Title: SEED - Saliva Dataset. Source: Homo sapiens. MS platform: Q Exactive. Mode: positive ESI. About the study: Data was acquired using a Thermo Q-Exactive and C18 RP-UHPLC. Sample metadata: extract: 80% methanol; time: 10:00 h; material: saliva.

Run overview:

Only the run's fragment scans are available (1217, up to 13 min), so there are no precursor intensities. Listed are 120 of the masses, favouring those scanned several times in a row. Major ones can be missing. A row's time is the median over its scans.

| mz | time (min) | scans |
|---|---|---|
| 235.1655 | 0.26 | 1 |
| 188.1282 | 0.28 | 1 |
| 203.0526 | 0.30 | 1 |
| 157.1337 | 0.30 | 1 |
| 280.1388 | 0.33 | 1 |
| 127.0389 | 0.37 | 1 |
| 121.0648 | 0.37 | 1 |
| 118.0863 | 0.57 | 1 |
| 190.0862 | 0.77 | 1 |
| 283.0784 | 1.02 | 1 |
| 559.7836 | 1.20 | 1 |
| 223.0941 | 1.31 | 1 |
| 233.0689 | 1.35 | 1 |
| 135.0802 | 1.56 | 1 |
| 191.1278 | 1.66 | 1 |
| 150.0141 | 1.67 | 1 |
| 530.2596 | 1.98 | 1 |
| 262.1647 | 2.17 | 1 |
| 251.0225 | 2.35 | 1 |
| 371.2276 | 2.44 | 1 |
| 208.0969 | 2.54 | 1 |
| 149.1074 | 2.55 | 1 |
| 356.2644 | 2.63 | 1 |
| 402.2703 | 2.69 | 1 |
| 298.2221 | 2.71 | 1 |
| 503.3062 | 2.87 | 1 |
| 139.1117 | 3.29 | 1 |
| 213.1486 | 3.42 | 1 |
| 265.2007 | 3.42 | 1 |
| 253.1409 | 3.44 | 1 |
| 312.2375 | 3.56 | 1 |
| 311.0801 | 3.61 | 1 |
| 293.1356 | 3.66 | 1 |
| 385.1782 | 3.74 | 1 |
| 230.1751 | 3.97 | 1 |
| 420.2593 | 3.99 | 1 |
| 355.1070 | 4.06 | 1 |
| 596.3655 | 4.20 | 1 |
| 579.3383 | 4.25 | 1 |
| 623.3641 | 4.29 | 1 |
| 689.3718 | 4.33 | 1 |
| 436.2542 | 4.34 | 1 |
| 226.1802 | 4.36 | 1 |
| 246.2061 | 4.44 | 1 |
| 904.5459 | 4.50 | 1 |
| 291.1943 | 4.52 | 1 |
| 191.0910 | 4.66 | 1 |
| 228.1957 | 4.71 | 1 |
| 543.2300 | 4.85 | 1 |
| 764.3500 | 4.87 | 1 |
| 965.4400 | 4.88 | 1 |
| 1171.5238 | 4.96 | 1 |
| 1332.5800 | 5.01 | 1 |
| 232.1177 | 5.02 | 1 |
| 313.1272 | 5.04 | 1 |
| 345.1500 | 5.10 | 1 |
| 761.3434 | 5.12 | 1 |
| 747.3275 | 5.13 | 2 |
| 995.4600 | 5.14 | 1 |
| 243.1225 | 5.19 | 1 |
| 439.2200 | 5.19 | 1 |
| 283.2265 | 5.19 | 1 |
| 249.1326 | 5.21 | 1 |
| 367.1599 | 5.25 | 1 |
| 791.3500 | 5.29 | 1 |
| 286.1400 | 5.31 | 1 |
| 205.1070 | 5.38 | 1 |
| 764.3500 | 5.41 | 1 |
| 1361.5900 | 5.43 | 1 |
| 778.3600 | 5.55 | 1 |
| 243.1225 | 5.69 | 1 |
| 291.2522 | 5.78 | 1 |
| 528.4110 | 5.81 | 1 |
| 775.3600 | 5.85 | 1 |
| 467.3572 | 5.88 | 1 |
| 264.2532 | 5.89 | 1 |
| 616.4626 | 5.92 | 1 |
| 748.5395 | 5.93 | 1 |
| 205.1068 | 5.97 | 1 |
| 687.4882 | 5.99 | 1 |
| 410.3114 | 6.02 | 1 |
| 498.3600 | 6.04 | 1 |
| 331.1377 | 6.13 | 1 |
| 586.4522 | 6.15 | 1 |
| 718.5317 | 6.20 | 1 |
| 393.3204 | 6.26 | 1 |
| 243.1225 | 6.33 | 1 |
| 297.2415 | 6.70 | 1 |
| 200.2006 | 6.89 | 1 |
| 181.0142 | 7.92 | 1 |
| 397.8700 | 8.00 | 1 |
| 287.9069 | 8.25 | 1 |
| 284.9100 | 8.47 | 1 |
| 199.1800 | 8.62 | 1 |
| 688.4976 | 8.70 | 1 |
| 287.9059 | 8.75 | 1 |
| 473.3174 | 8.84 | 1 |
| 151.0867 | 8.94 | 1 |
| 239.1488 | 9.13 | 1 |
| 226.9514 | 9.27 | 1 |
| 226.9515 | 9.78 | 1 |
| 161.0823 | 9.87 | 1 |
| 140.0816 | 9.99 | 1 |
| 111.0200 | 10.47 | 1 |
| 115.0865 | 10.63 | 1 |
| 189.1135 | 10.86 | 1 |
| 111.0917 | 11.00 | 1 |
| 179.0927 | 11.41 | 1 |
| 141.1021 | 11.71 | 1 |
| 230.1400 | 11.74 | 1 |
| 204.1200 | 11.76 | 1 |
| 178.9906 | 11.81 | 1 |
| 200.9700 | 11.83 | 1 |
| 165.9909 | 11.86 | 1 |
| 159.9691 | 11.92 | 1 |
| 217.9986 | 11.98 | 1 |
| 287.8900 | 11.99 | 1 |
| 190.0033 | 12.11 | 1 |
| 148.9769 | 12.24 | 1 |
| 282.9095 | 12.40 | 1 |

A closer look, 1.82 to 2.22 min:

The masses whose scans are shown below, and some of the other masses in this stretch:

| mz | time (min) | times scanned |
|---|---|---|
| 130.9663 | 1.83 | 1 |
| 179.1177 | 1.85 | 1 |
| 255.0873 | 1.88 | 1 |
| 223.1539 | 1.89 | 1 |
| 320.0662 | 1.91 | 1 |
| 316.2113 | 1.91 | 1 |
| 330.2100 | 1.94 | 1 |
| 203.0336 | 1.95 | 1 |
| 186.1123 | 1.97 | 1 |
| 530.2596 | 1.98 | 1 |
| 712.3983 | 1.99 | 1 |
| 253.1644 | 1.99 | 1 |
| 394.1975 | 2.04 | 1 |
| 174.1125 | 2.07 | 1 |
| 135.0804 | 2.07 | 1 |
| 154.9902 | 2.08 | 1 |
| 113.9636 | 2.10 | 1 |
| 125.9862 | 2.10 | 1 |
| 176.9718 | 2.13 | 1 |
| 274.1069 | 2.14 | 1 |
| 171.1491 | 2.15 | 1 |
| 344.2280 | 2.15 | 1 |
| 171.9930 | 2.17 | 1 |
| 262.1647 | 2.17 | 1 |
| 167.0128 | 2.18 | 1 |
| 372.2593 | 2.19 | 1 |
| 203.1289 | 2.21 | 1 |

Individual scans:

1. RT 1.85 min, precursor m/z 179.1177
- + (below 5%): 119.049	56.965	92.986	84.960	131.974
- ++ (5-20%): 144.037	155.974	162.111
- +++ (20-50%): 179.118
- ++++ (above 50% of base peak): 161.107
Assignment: Ion formula probably C10H15N2O+. (p = 0.87).
Peaks:
119.049: C8H7O+ loss of C2H8N2
161.107: C10H13N2+ loss of H2O
179.118: C10H15N2O+ precursor

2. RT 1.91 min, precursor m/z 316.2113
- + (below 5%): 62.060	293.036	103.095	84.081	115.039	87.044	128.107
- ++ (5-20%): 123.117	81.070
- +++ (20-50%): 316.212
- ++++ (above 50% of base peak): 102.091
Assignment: Ion C16H30NO5+, likely [M+H]+ of C16H29NO5; structure open. (p = 0.91). Likely class: Fatty Acyls.
Peaks:
62.060: C2H8NO+
81.070: C6H9+
102.091: C5H12NO+
123.117: C9H15+ loss of C7H15NO5
316.212: C16H30NO5+ precursor
Ranked candidates for C16H29NO5 [M+H]+:
0.11 COC(=O)CCC(=O)OCCN1C(C)(C)CC(O)CC1(C)C
0.03 CC1(C)CC(OC(=O)CCCC(=O)O)CC(C)(C)N1CCO (in silico)
0.03 COC(=O)CCC(=O)OC1CC(C)(C)N(CCO)C(C)(C)C1 (in silico)
0.83 other

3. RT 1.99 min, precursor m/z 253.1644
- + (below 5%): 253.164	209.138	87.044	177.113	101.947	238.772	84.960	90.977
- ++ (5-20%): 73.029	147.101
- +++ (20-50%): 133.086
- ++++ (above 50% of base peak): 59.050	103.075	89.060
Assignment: [M+H]+ of 2,5,8,11,14-Pentaoxahexadecan-16-ol (C11H24O6); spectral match. COCCOCCOCCOCCOCCO. (Organic oxygen compounds / Organooxygen compounds).
Peaks:
59.050: C3H7O+ loss of C8H18O5
87.044: C4H7O2+
89.060: C4H9O2+ loss of C7H16O4
103.075: C5H11O2+ loss of C6H14O4
133.086: C6H13O3+ loss of C5H12O3
147.101: C7H15O3+ loss of C4H10O3
177.113: C8H17O4+ loss of C3H8O2
253.164: C11H25O6+ precursor

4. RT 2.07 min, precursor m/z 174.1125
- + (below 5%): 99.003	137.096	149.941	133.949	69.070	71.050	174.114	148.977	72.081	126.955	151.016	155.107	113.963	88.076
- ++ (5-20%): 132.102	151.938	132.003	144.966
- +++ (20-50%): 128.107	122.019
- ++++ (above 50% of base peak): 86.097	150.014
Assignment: Ion C8H16NO3+, likely [M+H]+ of C8H15NO3; structure open. (p = 0.98). Likely class: Carboxylic acids and derivatives.
Peaks:
86.097: C5H12N+ loss of C3H4O3
128.107: C7H14NO+ loss of CH2O2
132.102: C6H14NO2+ loss of C2H2O
174.114: C8H16NO3+ precursor
Ranked candidates for C8H15NO3 [M+H]+:
0.19 N-acetyl-l-leucine, CC(=O)NC(CC(C)C)C(=O)O
0.12 N-Acetyl-allo-isoleucine, CCC(C)C(NC(C)=O)C(=O)O
0.10 N-acetyl-d-norleucine, CCCCC(NC(C)=O)C(=O)O
0.59 other

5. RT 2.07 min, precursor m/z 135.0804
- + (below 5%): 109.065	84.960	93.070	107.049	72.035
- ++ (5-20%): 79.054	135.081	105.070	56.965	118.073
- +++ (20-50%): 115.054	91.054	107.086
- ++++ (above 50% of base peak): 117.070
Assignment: The ion is C9H11O+. (p = 1.00).
Peaks:
79.054: C6H7+ loss of C3H4O
91.054: C7H7+ loss of C2H4O
105.070: C8H9+ loss of CH2O
107.086: C8H11+ loss of CO
117.070: C9H9+ loss of H2O
135.081: C9H11O+ precursor

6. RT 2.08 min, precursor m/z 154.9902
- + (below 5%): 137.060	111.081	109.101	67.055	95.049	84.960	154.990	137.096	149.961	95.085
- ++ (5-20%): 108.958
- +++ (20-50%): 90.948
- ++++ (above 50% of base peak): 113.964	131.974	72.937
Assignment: Likely inorganic or metal-containing ion. (p = 0.80)

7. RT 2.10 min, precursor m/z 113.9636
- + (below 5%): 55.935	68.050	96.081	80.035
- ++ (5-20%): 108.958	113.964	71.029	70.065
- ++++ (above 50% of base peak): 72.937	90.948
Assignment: Probably not a sample metabolite as such: iron adduct ion, FeC2H4NO+. (p = 0.97)

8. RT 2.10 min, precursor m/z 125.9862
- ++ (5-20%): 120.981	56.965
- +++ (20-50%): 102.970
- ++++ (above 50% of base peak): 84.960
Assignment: Probably not a sample metabolite as such: calcium adduct ion, CaC3H4NO2+. (p = 0.65)

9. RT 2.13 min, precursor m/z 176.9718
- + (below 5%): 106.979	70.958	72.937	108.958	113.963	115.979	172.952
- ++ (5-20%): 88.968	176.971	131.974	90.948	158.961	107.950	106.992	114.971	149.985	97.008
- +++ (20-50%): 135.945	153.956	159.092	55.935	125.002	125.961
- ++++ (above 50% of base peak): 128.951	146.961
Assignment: Likely inorganic or metal-containing ion. (p = 0.80)

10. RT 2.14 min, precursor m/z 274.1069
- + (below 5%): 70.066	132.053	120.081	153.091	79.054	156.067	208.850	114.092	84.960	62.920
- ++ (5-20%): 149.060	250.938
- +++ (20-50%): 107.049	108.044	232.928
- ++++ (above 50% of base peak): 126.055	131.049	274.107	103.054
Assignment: Ion formula probably C15H16NO4+. This scan alone may not settle the call. (p = 0.86).
Peaks:
70.066: C4H8N+
103.054: C8H7+ loss of C7H9NO4
107.049: C7H7O+ loss of C8H9NO3
108.044: C6H6NO+ loss of C9H10O3
120.081: C8H10N+ loss of C7H6O4
126.055: C6H8NO2+ loss of C9H8O2
131.049: C9H7O+ loss of C6H9NO3
149.060: C9H9O2+ loss of C6H7NO2
274.107: C15H16NO4+ precursor
Ranked candidates for C15H15NO4 [M+H]+:
0.15 Cc1cc(O)cc(=O)n1C(Cc1ccccc1)C(=O)O
0.13 Cc1c(O)c(=O)ccn1C(Cc1ccccc1)C(=O)O
0.72 other

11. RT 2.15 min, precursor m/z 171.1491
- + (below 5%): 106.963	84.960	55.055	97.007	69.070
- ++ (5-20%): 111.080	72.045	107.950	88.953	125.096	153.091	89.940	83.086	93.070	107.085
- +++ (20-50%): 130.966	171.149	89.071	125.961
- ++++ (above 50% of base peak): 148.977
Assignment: Ion formula probably C9H19N2O+. Much of the strong signal is not assigned to this ion.

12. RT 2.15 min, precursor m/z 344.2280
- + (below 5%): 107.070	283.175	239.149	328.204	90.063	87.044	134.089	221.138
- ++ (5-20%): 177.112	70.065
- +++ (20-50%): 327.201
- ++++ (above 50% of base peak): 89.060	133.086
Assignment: Best structure, with high confidence: heptaethylene glycol, OCCOCCOCCOCCOCCOCCOCCO (C14H30O8, [M+NH4]+). (p = 0.96). Likely class: Organooxygen compounds.
Peaks:
89.060: C4H9O2+
133.086: C6H13O3+
177.112: C8H17O4+
327.201: C14H31O8+ loss of NH3
Ranked candidates for C14H30O8 [M+NH4]+:
0.96 heptaethylene glycol, OCCOCCOCCOCCOCCOCCOCCO
0.04 other

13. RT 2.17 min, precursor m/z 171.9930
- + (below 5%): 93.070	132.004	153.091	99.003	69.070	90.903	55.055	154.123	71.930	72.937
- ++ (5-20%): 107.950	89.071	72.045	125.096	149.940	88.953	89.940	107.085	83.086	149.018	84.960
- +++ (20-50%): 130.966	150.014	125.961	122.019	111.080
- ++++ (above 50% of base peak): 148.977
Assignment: Likely inorganic or metal-containing ion. (p = 0.80)

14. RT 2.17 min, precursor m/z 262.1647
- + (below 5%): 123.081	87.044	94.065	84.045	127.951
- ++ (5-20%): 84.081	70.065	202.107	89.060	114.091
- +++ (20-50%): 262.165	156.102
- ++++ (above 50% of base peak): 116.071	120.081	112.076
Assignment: The ion is C12H24NO5+. (p = 0.97).
Peaks:
70.065: C4H8N+ loss of C8H16O5
84.081: C5H10N+ loss of C7H14O5
89.060: C4H9O2+ loss of C8H15NO3
112.076: C6H10NO+ loss of C6H14O4
114.091: C6H12NO+ loss of C6H12O4
116.071: C5H10NO2+ loss of C7H14O3
120.081: C8H10N+
123.081: C8H11O+
156.102: C8H14NO2+ loss of C4H10O3
202.107: C9H16NO4+ loss of C3H8O
262.165: C12H24NO5+ precursor

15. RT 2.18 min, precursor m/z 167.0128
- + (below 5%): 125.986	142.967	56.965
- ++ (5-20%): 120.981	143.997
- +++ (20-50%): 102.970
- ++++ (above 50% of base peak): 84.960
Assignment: Likely inorganic or metal-containing ion. (p = 0.80)

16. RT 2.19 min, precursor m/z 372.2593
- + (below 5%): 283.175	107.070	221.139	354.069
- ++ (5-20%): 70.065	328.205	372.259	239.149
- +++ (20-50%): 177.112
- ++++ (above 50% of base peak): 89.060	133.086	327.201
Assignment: Ion C16H38NO8+, likely [M+NH4]+ of C16H34O8; structure open. (p = 0.94). Likely class: Organooxygen compounds.
Peaks:
89.060: C4H9O2+
133.086: C6H13O3+
177.112: C8H17O4+
239.149: C10H23O6+ loss of C6H15NO2
327.201: C14H31O8+ loss of C2H7N
372.259: C16H38NO8+ precursor
Ranked candidates for C16H34O8 [M+NH4]+:
0.20 CCOCCOCCOCCOCCOCCOCCOCCO
0.80 other

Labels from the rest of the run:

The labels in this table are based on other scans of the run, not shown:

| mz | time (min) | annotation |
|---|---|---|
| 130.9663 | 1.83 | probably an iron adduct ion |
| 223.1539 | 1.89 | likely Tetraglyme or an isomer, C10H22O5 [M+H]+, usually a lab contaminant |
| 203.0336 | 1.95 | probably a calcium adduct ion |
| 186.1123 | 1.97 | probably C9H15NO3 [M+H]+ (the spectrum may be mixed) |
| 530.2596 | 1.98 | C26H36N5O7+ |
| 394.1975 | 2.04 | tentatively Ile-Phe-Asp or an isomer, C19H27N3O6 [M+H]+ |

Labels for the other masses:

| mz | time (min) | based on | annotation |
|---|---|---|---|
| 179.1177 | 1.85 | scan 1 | tentatively C10H15N2O+ |
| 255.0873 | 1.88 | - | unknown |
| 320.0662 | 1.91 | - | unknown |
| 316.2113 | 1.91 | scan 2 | probably C16H29NO5 [M+H]+ |
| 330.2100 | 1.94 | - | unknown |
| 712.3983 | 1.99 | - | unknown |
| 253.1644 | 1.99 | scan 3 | putatively 2,5,8,11,14-Pentaoxahexadecan-16-ol, C11H24O6 [M+H]+, usually a lab contaminant |
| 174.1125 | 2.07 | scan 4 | probably C8H15NO3 [M+H]+ |
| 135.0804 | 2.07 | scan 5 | C9H11O+ |
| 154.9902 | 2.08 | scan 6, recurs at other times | probably an inorganic or metal-containing ion (perhaps background, or a peak's tail) |
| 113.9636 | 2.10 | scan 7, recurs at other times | probably an iron adduct ion (perhaps background, or a peak's tail) |
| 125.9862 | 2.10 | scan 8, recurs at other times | probably a calcium adduct ion (perhaps background, or a peak's tail) |
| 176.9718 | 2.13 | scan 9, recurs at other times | probably an inorganic or metal-containing ion (perhaps background, or a peak's tail) |
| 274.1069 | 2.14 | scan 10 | tentatively C15H16NO4+ |
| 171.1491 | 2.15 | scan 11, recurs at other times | tentatively C9H19N2O+ (the spectrum may be mixed) (perhaps background, or a peak's tail) |
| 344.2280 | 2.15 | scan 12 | heptaethylene glycol, C14H30O8 [M+NH4]+, usually a lab contaminant |
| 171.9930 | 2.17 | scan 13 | probably an inorganic or metal-containing ion |
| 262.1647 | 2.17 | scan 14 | C12H24NO5+ |
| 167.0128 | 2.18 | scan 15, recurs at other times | probably an inorganic or metal-containing ion (perhaps background, or a peak's tail) |
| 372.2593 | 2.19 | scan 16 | probably C16H34O8 [M+NH4]+ |
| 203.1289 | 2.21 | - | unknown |